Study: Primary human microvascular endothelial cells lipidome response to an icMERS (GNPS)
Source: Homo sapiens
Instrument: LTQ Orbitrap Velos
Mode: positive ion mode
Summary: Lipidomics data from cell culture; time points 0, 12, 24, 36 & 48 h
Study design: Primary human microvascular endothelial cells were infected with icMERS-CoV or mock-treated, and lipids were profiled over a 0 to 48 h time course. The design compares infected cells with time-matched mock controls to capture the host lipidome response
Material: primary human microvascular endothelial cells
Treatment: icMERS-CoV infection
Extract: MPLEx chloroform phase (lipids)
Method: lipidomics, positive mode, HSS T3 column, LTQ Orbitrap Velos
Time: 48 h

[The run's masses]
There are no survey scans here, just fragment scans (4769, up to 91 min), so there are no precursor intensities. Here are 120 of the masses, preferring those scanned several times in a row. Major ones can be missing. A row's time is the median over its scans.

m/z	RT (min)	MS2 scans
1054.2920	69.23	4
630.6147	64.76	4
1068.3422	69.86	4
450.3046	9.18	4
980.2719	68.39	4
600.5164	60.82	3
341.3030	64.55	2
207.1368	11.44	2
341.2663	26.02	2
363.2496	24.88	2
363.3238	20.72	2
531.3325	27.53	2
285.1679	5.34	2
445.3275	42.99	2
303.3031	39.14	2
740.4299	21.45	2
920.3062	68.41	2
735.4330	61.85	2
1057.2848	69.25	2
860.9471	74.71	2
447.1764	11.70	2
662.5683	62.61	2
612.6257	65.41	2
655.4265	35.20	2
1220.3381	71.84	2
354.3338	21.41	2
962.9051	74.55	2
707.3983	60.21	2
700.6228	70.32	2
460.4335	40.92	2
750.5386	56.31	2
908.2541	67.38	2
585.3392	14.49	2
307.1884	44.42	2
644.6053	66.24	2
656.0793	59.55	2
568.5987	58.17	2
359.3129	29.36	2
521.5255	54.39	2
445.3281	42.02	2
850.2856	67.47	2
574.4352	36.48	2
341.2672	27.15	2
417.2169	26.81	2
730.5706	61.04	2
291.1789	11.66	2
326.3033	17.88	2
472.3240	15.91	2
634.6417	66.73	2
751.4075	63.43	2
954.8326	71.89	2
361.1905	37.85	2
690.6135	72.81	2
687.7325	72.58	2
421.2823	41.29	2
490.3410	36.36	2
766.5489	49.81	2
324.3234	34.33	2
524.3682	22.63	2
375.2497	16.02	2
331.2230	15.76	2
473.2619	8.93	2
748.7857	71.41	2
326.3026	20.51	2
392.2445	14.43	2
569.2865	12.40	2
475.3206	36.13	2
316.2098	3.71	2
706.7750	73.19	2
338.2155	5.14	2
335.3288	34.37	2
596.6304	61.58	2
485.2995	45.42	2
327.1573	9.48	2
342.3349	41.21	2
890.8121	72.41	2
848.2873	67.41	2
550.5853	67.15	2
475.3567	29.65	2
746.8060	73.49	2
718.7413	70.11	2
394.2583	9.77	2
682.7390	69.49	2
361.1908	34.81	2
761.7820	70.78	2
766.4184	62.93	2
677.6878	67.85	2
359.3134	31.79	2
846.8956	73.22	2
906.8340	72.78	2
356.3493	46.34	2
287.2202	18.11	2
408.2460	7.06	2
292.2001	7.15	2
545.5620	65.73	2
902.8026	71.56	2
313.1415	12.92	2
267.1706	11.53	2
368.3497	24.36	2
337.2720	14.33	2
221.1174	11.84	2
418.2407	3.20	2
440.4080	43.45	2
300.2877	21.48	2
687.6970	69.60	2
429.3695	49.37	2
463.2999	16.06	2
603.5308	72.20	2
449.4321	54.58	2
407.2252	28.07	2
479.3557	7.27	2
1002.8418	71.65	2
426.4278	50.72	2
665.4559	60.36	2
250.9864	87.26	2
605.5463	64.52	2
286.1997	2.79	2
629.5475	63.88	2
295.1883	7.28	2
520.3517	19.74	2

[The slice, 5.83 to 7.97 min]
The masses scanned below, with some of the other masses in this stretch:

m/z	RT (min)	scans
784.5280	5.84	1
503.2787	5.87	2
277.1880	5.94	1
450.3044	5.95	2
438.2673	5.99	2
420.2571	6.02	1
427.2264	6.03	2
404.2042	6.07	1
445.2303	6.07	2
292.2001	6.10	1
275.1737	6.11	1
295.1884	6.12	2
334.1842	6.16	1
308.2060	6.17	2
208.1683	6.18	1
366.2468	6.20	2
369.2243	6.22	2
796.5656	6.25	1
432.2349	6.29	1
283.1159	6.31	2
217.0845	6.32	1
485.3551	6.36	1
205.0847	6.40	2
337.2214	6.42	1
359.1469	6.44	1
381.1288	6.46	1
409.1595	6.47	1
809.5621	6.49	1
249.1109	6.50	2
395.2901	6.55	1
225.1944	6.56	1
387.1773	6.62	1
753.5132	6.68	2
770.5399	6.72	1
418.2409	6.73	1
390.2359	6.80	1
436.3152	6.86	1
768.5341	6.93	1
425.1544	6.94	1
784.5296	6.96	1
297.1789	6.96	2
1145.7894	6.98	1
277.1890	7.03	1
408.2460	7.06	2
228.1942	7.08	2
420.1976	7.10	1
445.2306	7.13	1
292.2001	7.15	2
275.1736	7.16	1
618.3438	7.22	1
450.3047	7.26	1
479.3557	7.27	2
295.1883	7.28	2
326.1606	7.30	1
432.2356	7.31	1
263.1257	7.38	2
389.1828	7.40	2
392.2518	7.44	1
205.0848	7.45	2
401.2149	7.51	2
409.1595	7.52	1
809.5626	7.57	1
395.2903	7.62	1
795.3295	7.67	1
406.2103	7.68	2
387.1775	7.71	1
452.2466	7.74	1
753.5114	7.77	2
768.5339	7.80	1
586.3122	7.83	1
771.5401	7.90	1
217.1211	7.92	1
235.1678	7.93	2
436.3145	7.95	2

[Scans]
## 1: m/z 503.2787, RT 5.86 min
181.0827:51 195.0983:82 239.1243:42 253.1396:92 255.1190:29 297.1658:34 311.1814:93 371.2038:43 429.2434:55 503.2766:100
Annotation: No confident formula. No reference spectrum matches.

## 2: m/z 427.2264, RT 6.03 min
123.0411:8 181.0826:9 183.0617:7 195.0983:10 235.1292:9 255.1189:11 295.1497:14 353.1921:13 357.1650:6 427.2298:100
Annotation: Likely formula C20H36O8 ([M+Na]+, ion C20H36NaO8+).
Peaks:
123.0411: C5H8NaO2+
181.0826: C8H14NaO3+
183.0617: C7H12NaO4+
195.0983: C9H16NaO3+
235.1292: C12H20NaO3+
255.1189: C11H20NaO5+
295.1497: C14H24NaO5+
353.1921: C17H30NaO6+ (C3H6O2 lost)
427.2298: precursor

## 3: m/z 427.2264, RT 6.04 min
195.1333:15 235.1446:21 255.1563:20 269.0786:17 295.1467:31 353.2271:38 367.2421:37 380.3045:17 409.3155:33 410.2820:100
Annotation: The ion is C20H36NaO8+. This scan alone may not settle the call. Some main peaks are unassigned, so the spectrum may be mixed.

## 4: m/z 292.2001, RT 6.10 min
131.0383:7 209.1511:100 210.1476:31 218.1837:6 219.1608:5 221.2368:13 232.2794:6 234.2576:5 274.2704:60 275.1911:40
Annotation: Likely formula C16H25N3O2 ([M+H]+, ion C16H26N3O2+). This scan alone may not settle the call.
Peaks:
209.1511: C11H19N3O+•
210.1476: C12H20NO2+ (C4H6N2 lost)

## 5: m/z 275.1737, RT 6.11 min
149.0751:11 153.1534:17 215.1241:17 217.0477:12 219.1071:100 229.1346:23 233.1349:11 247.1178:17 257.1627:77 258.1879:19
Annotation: Tentative composition C16H23N2O2+. Another ion of the same compound would help confirm this.

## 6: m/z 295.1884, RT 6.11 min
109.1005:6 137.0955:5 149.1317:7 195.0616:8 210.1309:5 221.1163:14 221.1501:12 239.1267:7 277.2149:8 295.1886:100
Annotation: Likely formula C17H26O4 ([M+H]+, ion C17H27O4+).
Peaks:
109.1005: C8H13+
137.0955: C9H13O+
149.1317: C11H17+
221.1163: C13H17O3+ (C4H10O lost)
239.1267: C13H19O4+ (C4H8 lost)
295.1886: precursor

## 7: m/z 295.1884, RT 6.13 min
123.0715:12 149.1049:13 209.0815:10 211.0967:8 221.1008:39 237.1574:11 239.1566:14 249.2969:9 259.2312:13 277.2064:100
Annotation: The ion is C17H27O4+. This scan alone may not settle the call. Some main peaks are unassigned, so the spectrum may be mixed.

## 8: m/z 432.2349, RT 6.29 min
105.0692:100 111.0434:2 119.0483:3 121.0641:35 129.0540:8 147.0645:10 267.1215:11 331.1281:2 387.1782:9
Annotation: Tentative composition C24H34NO6+.
Peaks:
105.0692: C8H9+
121.0641: C8H9O+
129.0540: C6H9O3+
147.0645: C6H11O4+
267.1215: C14H19O5+
387.1782: C22H27O6+ (C2H7N lost)

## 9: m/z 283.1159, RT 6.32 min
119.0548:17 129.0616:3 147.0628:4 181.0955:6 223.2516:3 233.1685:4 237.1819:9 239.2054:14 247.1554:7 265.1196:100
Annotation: Tentative composition C14H19O6+. This scan alone may not settle the call. Some main peaks are unassigned, so the spectrum may be mixed.

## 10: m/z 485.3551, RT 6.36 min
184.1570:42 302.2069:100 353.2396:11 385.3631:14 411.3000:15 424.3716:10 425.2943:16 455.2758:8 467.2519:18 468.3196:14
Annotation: Likely formula C26H48N2O6 ([M+H]+, ion C26H49N2O6+). This scan alone may not settle the call.
Candidates for C26H48N2O6 [M+H]+, with the chance of each:
CC1(C)CC(OC(=O)CCC(=O)OC2CC(C)(C)N(CCO)C(C)(C)C2)CC(C)(C)N1CCO: 40%
CCON1C(C)(C)CC(OC(=O)CCC(=O)OC2CC(C)(C)N(OCC)C(C)(C)C2)CC1(C)C: 4%
none of these: 56%

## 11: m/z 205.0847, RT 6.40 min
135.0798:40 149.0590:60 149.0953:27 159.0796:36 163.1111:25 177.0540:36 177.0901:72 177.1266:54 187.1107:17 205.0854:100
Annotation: Tentative composition C12H13O3+.
Peaks:
135.0798: C9H11O+ (C3H2O2 lost)
149.0590: C9H9O2+ (C3H4O lost)
149.0953: C10H13O+ (C2O2 lost)
159.0796: C11H11O+ (CH2O2 lost)
177.0540: C10H9O3+ (C2H4 lost)
177.0901: C11H13O2+ (CO lost)
205.0854: precursor

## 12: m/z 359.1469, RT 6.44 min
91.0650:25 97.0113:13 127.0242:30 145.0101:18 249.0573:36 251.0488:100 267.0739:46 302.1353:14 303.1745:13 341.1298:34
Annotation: The ion is C20H23O6+. This scan alone may not settle the call. Some main peaks are unassigned, so the spectrum may be mixed.

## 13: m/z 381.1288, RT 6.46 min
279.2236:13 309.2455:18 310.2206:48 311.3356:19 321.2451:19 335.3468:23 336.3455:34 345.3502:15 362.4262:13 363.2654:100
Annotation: Tentative composition C20H22NaO6+.

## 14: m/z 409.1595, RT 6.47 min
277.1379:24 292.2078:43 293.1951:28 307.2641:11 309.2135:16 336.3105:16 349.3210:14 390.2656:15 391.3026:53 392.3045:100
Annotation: Tentative composition C22H26NaO6+. Some main peaks are unassigned, so the spectrum may be mixed.

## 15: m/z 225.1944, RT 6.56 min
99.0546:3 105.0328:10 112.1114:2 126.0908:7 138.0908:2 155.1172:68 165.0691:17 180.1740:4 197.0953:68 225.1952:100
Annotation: Likely formula C13H24N2O ([M+H]+, ion C13H25N2O+).
Peaks:
105.0328: C7H5O+
126.0908: C7H12NO+ (C6H13N lost)
155.1172: C8H15N2O+ (C5H10 lost)
180.1740: C12H22N+ (CH3NO lost)
225.1952: precursor

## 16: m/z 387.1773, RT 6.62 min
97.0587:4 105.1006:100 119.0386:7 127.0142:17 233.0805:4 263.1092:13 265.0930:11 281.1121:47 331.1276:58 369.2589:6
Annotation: Tentative composition C22H27O6+. This scan alone may not settle the call. Some main peaks are unassigned, so the spectrum may be mixed.

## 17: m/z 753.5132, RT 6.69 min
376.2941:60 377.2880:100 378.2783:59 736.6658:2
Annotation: Tentative formulas, best first: C41H74N2O8P+ 0.14. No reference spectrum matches.

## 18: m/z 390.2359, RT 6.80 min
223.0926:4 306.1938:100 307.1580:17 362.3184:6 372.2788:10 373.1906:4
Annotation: Likely formula C21H31N3O4 ([M+H]+, ion C21H32N3O4+). This scan alone may not settle the call.
Peaks:
306.1938: C20H24N3+

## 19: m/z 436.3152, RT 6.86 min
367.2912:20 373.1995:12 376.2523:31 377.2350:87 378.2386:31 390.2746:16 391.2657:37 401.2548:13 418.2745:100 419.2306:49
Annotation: Precursor loses C2H6O to 390.2746. No confident formula. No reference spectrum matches.

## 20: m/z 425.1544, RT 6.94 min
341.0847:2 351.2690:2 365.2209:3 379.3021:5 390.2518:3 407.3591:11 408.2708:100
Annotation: Tentative composition C22H26NaO7+. Another ion of the same compound would help confirm this. Some main peaks are unassigned, so the spectrum may be mixed.

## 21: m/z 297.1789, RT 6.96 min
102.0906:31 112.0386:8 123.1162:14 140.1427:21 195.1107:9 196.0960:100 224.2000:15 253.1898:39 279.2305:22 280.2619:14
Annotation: Likely formula C15H24N2O4 ([M+H]+, ion C15H25N2O4+). This scan alone may not settle the call.
Peaks:
102.0906: C5H12NO+
112.0386: C5H6NO2+
123.1162: C9H15+
140.1427: C9H18N+
196.0960: C10H14NO3+
253.1898: C14H25N2O2+ (CO2 lost)

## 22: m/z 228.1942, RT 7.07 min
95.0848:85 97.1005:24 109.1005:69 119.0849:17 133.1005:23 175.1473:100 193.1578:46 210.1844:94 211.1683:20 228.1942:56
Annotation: The ion is C13H26NO2+. Class: Fatty Acyls.
Peaks:
95.0848: C7H11+
97.1005: C7H13+
109.1005: C8H13+
119.0849: C9H11+
133.1005: C10H13+
175.1473: C13H19+ (2 H2O + NH3 lost)
193.1578: C13H21O+ (H2O + NH3 lost)
210.1844: C13H24NO+ (H2O lost)
211.1683: C13H23O2+ (NH3 lost)
228.1942: precursor

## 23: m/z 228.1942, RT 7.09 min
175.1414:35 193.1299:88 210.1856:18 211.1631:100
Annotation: The ion is C13H26NO2+. This scan alone may not settle the call. Some main peaks are unassigned, so the spectrum may be mixed.

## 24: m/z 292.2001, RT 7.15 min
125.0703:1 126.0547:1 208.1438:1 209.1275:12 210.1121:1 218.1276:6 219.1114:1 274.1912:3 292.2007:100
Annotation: Likely formula C16H25N3O2 ([M+H]+, ion C16H26N3O2+).
Peaks:
125.0703: C6H9N2O+
126.0547: C6H8NO2+
208.1438: C11H18N3O+ (C5H8O lost)
209.1275: C11H17N2O2+ (C5H9N lost)
218.1276: C12H16N3O+ (C4H10O lost)
219.1114: C12H15N2O2+ (C4H11N lost)
274.1912: C16H24N3O+ (H2O lost)
292.2007: precursor

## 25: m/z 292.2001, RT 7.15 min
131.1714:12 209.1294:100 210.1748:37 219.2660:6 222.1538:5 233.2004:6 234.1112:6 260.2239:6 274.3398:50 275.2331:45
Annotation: The ion is C16H26N3O2+. This scan alone may not settle the call.

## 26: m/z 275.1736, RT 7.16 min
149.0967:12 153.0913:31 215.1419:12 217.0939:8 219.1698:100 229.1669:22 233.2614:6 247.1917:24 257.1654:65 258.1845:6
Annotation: Tentative composition C16H23N2O2+. This scan alone may not settle the call.

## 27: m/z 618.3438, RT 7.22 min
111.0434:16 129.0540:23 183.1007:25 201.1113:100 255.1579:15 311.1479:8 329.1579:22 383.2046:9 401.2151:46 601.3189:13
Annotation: [M+NH4]+ of C30H48O12, probably (AA-BD)3 cyclic, O=C1CCCCC(=O)OCCCCOC(=O)CCCCC(=O)OCCCCOC(=O)CCCCC(=O)OCCCCO1. Class: Carboxylic acids and derivatives.
Peaks:
111.0434: C6H7O2+
129.0540: C6H9O3+
183.1007: C10H15O3+
201.1113: C10H17O4+
255.1579: C14H23O4+
311.1479: C16H23O6+
329.1579: C16H25O7+
383.2046: C20H31O7+
401.2151: C20H33O8+
601.3189: C30H49O12+ (NH3 lost)
Candidates for C30H48O12 [M+NH4]+, with the chance of each:
(AA-BD)3 cyclic, O=C1CCCCC(=O)OCCCCOC(=O)CCCCC(=O)OCCCCOC(=O)CCCCC(=O)OCCCCO1: 82%
none of these: 18%

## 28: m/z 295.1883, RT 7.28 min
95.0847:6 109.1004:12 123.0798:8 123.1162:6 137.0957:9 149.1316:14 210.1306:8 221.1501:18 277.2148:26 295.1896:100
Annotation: The ion is C17H27O4+.
Peaks:
95.0847: C7H11+
109.1004: C8H13+
123.0798: C8H11O+
123.1162: C9H15+
137.0957: C9H13O+
149.1316: C11H17+
295.1896: precursor

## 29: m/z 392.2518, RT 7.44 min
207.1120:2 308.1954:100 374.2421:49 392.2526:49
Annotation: Likely formula C21H33N3O4 ([M+H]+, ion C21H34N3O4+).
Peaks:
308.1954: C16H26N3O3+ (C5H8O lost)
374.2421: C21H32N3O3+ (H2O lost)
392.2526: precursor
Candidates for C21H33N3O4 [M+H]+, with the chance of each:
CC(C)(C)C(=O)Nc1cc(NC(=O)C(C)(C)C)c(O)c(NC(=O)C(C)(C)C)c1 (in silico): 4%
CC(C)CC(=O)Nc1cc(NC(=O)CC(C)C)c(O)c(NC(=O)CC(C)C)c1 (in silico): 4%
CCCCC(=O)Nc1cc(NC(=O)CCCC)c(O)c(NC(=O)CCCC)c1 (in silico): 3%
none of these: 89%

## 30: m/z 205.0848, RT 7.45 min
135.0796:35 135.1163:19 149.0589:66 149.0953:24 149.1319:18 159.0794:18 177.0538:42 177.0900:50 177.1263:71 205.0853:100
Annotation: Tentative composition C12H13O3+.
Peaks:
135.0796: C9H11O+ (C3H2O2 lost)
149.0589: C9H9O2+ (C3H4O lost)
149.0953: C10H13O+ (C2O2 lost)
159.0794: C11H11O+ (CH2O2 lost)
177.0538: C10H9O3+ (C2H4 lost)
177.0900: C11H13O2+ (CO lost)
205.0853: precursor
Candidates for C12H14O4 [M+H-H2O]+, with the chance of each:
4-(4-ethoxyphenyl)-4-oxobutanoic acid, CCOc1ccc(C(=O)CCC(=O)O)cc1: 17%
none of these: 83%

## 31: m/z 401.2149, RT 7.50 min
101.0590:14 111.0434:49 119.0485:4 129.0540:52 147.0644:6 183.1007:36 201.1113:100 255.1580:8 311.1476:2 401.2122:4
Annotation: The ion is C20H33O8+.
Peaks:
101.0590: C5H9O2+
111.0434: C6H7O2+
119.0485: C8H7O+
129.0540: C6H9O3+
147.0644: C6H11O4+
183.1007: C10H15O3+
201.1113: C10H17O4+
255.1580: C14H23O4+
401.2122: precursor

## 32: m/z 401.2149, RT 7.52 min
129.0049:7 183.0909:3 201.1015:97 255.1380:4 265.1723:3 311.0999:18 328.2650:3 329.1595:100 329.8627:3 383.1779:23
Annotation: The ion is C20H33O8+. This scan alone may not settle the call. Some main peaks are unassigned, so the spectrum may be mixed.

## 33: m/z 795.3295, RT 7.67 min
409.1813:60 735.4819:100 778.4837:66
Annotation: Tentative composition C44H52NaO12+. Some main peaks are unassigned, so the spectrum may be mixed.

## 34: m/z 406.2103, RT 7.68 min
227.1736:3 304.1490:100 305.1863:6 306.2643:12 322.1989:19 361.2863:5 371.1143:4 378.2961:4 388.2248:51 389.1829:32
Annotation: Tentative composition C24H28N3O3+. Some main peaks are unassigned, so the spectrum may be mixed.

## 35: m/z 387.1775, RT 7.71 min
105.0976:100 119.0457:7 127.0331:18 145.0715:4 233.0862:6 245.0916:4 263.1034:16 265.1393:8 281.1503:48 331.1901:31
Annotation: Tentative composition C22H27O6+. This scan alone may not settle the call. Some main peaks are unassigned, so the spectrum may be mixed.

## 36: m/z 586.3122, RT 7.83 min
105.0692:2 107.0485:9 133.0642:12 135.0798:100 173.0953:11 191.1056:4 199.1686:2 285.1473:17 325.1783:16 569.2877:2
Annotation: [M+NH4]+ of C36H40O6; best candidate, uncertain: CC(C)(c1ccc(O)cc1)c1ccc(OCC(O)COc2ccc(C(C)(C)c3ccc(OCC4CO4)cc3)cc2)cc1. Class: Benzene and substituted derivatives.
Peaks:
107.0485: C7H7O+
133.0642: C9H9O+
135.0798: C9H11O+
173.0953: C12H13O+
191.1056: C12H15O2+
285.1473: C18H21O3+
325.1783: C21H25O3+
Candidates for C36H40O6 [M+NH4]+, with the chance of each:
CC(C)(c1ccc(O)cc1)c1ccc(OCC(O)COc2ccc(C(C)(C)c3ccc(OCC4CO4)cc3)cc2)cc1: 54%
CC1(C)c2ccc(cc2)OCC(O)COc2ccc(cc2)C(C)(C)c2ccc(cc2)OCC(O)COc2ccc1cc2: 12%
none of these: 34%

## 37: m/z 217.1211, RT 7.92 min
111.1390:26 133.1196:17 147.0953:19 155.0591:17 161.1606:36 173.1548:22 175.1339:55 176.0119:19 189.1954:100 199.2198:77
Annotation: The ion is C14H17O2+. This scan alone may not settle the call. Some main peaks are unassigned, so the spectrum may be mixed.

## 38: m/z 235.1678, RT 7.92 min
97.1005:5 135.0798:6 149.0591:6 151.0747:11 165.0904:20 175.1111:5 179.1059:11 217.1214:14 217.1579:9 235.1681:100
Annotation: Likely formula C15H22O2 ([M+H]+, ion C15H23O2+).
Peaks:
97.1005: C7H13+
135.0798: C9H11O+
149.0591: C9H9O2+ (C6H14 lost)
151.0747: C9H11O2+ (C6H12 lost)
165.0904: C10H13O2+ (C5H10 lost)
175.1111: C12H15O+ (C3H8O lost)
179.1059: C11H15O2+ (C4H8 lost)
217.1579: C15H21O+ (H2O lost)
235.1681: precursor

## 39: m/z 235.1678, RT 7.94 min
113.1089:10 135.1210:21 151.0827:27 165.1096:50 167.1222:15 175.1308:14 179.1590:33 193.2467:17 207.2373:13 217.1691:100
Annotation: The ion is C15H23O2+. This scan alone may not settle the call. Some main peaks are unassigned, so the spectrum may be mixed.

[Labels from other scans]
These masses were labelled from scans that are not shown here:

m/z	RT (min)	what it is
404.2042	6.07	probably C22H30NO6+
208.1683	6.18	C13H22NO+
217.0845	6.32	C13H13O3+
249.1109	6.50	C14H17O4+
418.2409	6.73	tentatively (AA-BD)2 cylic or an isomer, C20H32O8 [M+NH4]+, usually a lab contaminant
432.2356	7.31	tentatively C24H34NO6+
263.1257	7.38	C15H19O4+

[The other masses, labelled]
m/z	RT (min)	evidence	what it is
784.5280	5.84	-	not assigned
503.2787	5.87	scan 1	not assigned
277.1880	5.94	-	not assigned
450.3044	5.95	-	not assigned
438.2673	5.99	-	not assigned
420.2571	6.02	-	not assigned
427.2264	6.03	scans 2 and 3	probably C20H36O8 [M+Na]+
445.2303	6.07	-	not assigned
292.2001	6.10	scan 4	probably C16H25N3O2 [M+H]+
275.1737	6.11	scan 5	tentatively C16H23N2O2+
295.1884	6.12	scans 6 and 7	probably C17H26O4 [M+H]+
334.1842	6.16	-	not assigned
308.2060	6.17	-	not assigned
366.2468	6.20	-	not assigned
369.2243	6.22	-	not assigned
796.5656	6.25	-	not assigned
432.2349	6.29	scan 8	tentatively C24H34NO6+
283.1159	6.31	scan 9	tentatively C14H19O6+ (the spectrum may be mixed)
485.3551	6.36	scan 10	probably C26H48N2O6 [M+H]+
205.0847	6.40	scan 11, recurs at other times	tentatively C12H13O3+ (perhaps background, or a peak's tail)
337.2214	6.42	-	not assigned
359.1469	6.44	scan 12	probably C20H23O6+ (the spectrum may be mixed)
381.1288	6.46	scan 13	tentatively C20H22NaO6+
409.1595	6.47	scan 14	tentatively C22H26NaO6+ (the spectrum may be mixed)
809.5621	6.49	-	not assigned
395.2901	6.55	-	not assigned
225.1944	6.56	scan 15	probably C13H24N2O [M+H]+
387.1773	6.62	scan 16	tentatively C22H27O6+ (the spectrum may be mixed)
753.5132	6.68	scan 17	not assigned
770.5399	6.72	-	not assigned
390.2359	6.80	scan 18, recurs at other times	probably C21H31N3O4 [M+H]+ (perhaps background, or a peak's tail)
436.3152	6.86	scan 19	not assigned
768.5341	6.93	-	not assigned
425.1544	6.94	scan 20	tentatively C22H26NaO7+ (the spectrum may be mixed)
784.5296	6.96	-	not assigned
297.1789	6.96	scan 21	probably C15H24N2O4 [M+H]+
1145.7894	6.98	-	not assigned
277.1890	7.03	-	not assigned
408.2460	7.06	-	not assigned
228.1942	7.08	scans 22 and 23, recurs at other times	C13H26NO2+ (perhaps background, or a peak's tail)
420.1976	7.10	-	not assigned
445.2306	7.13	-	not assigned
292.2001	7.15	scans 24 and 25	probably C16H25N3O2 [M+H]+
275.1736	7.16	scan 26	tentatively C16H23N2O2+
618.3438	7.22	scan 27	likely (AA-BD)3 cyclic, C30H48O12 [M+NH4]+, usually a lab contaminant
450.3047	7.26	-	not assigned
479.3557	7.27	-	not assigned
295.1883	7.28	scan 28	C17H27O4+
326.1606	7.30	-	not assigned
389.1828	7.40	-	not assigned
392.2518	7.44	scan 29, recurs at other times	probably C21H33N3O4 [M+H]+ (perhaps background, or a peak's tail)
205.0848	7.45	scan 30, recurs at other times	tentatively C12H13O3+ (perhaps background, or a peak's tail)
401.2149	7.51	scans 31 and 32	C20H33O8+
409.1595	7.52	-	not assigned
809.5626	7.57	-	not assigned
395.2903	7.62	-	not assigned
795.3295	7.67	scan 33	tentatively C44H52NaO12+ (the spectrum may be mixed)
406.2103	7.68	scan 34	tentatively C24H28N3O3+ (the spectrum may be mixed)
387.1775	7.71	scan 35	tentatively C22H27O6+ (the spectrum may be mixed)
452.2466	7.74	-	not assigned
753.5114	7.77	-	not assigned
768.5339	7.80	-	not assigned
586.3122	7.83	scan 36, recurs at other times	tentatively CC(C)(c1ccc(O)cc1)c1ccc(OCC(O)COc2ccc(C(C)(C)c3ccc(OCC4CO4)cc3)cc2)cc1, C36H40O6 [M+NH4]+, usually a lab contaminant (perhaps background, or a peak's tail)
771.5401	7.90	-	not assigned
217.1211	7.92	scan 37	probably C14H17O2+ (the spectrum may be mixed)
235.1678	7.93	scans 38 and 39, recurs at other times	probably C15H22O2 [M+H]+ (perhaps background, or a peak's tail)
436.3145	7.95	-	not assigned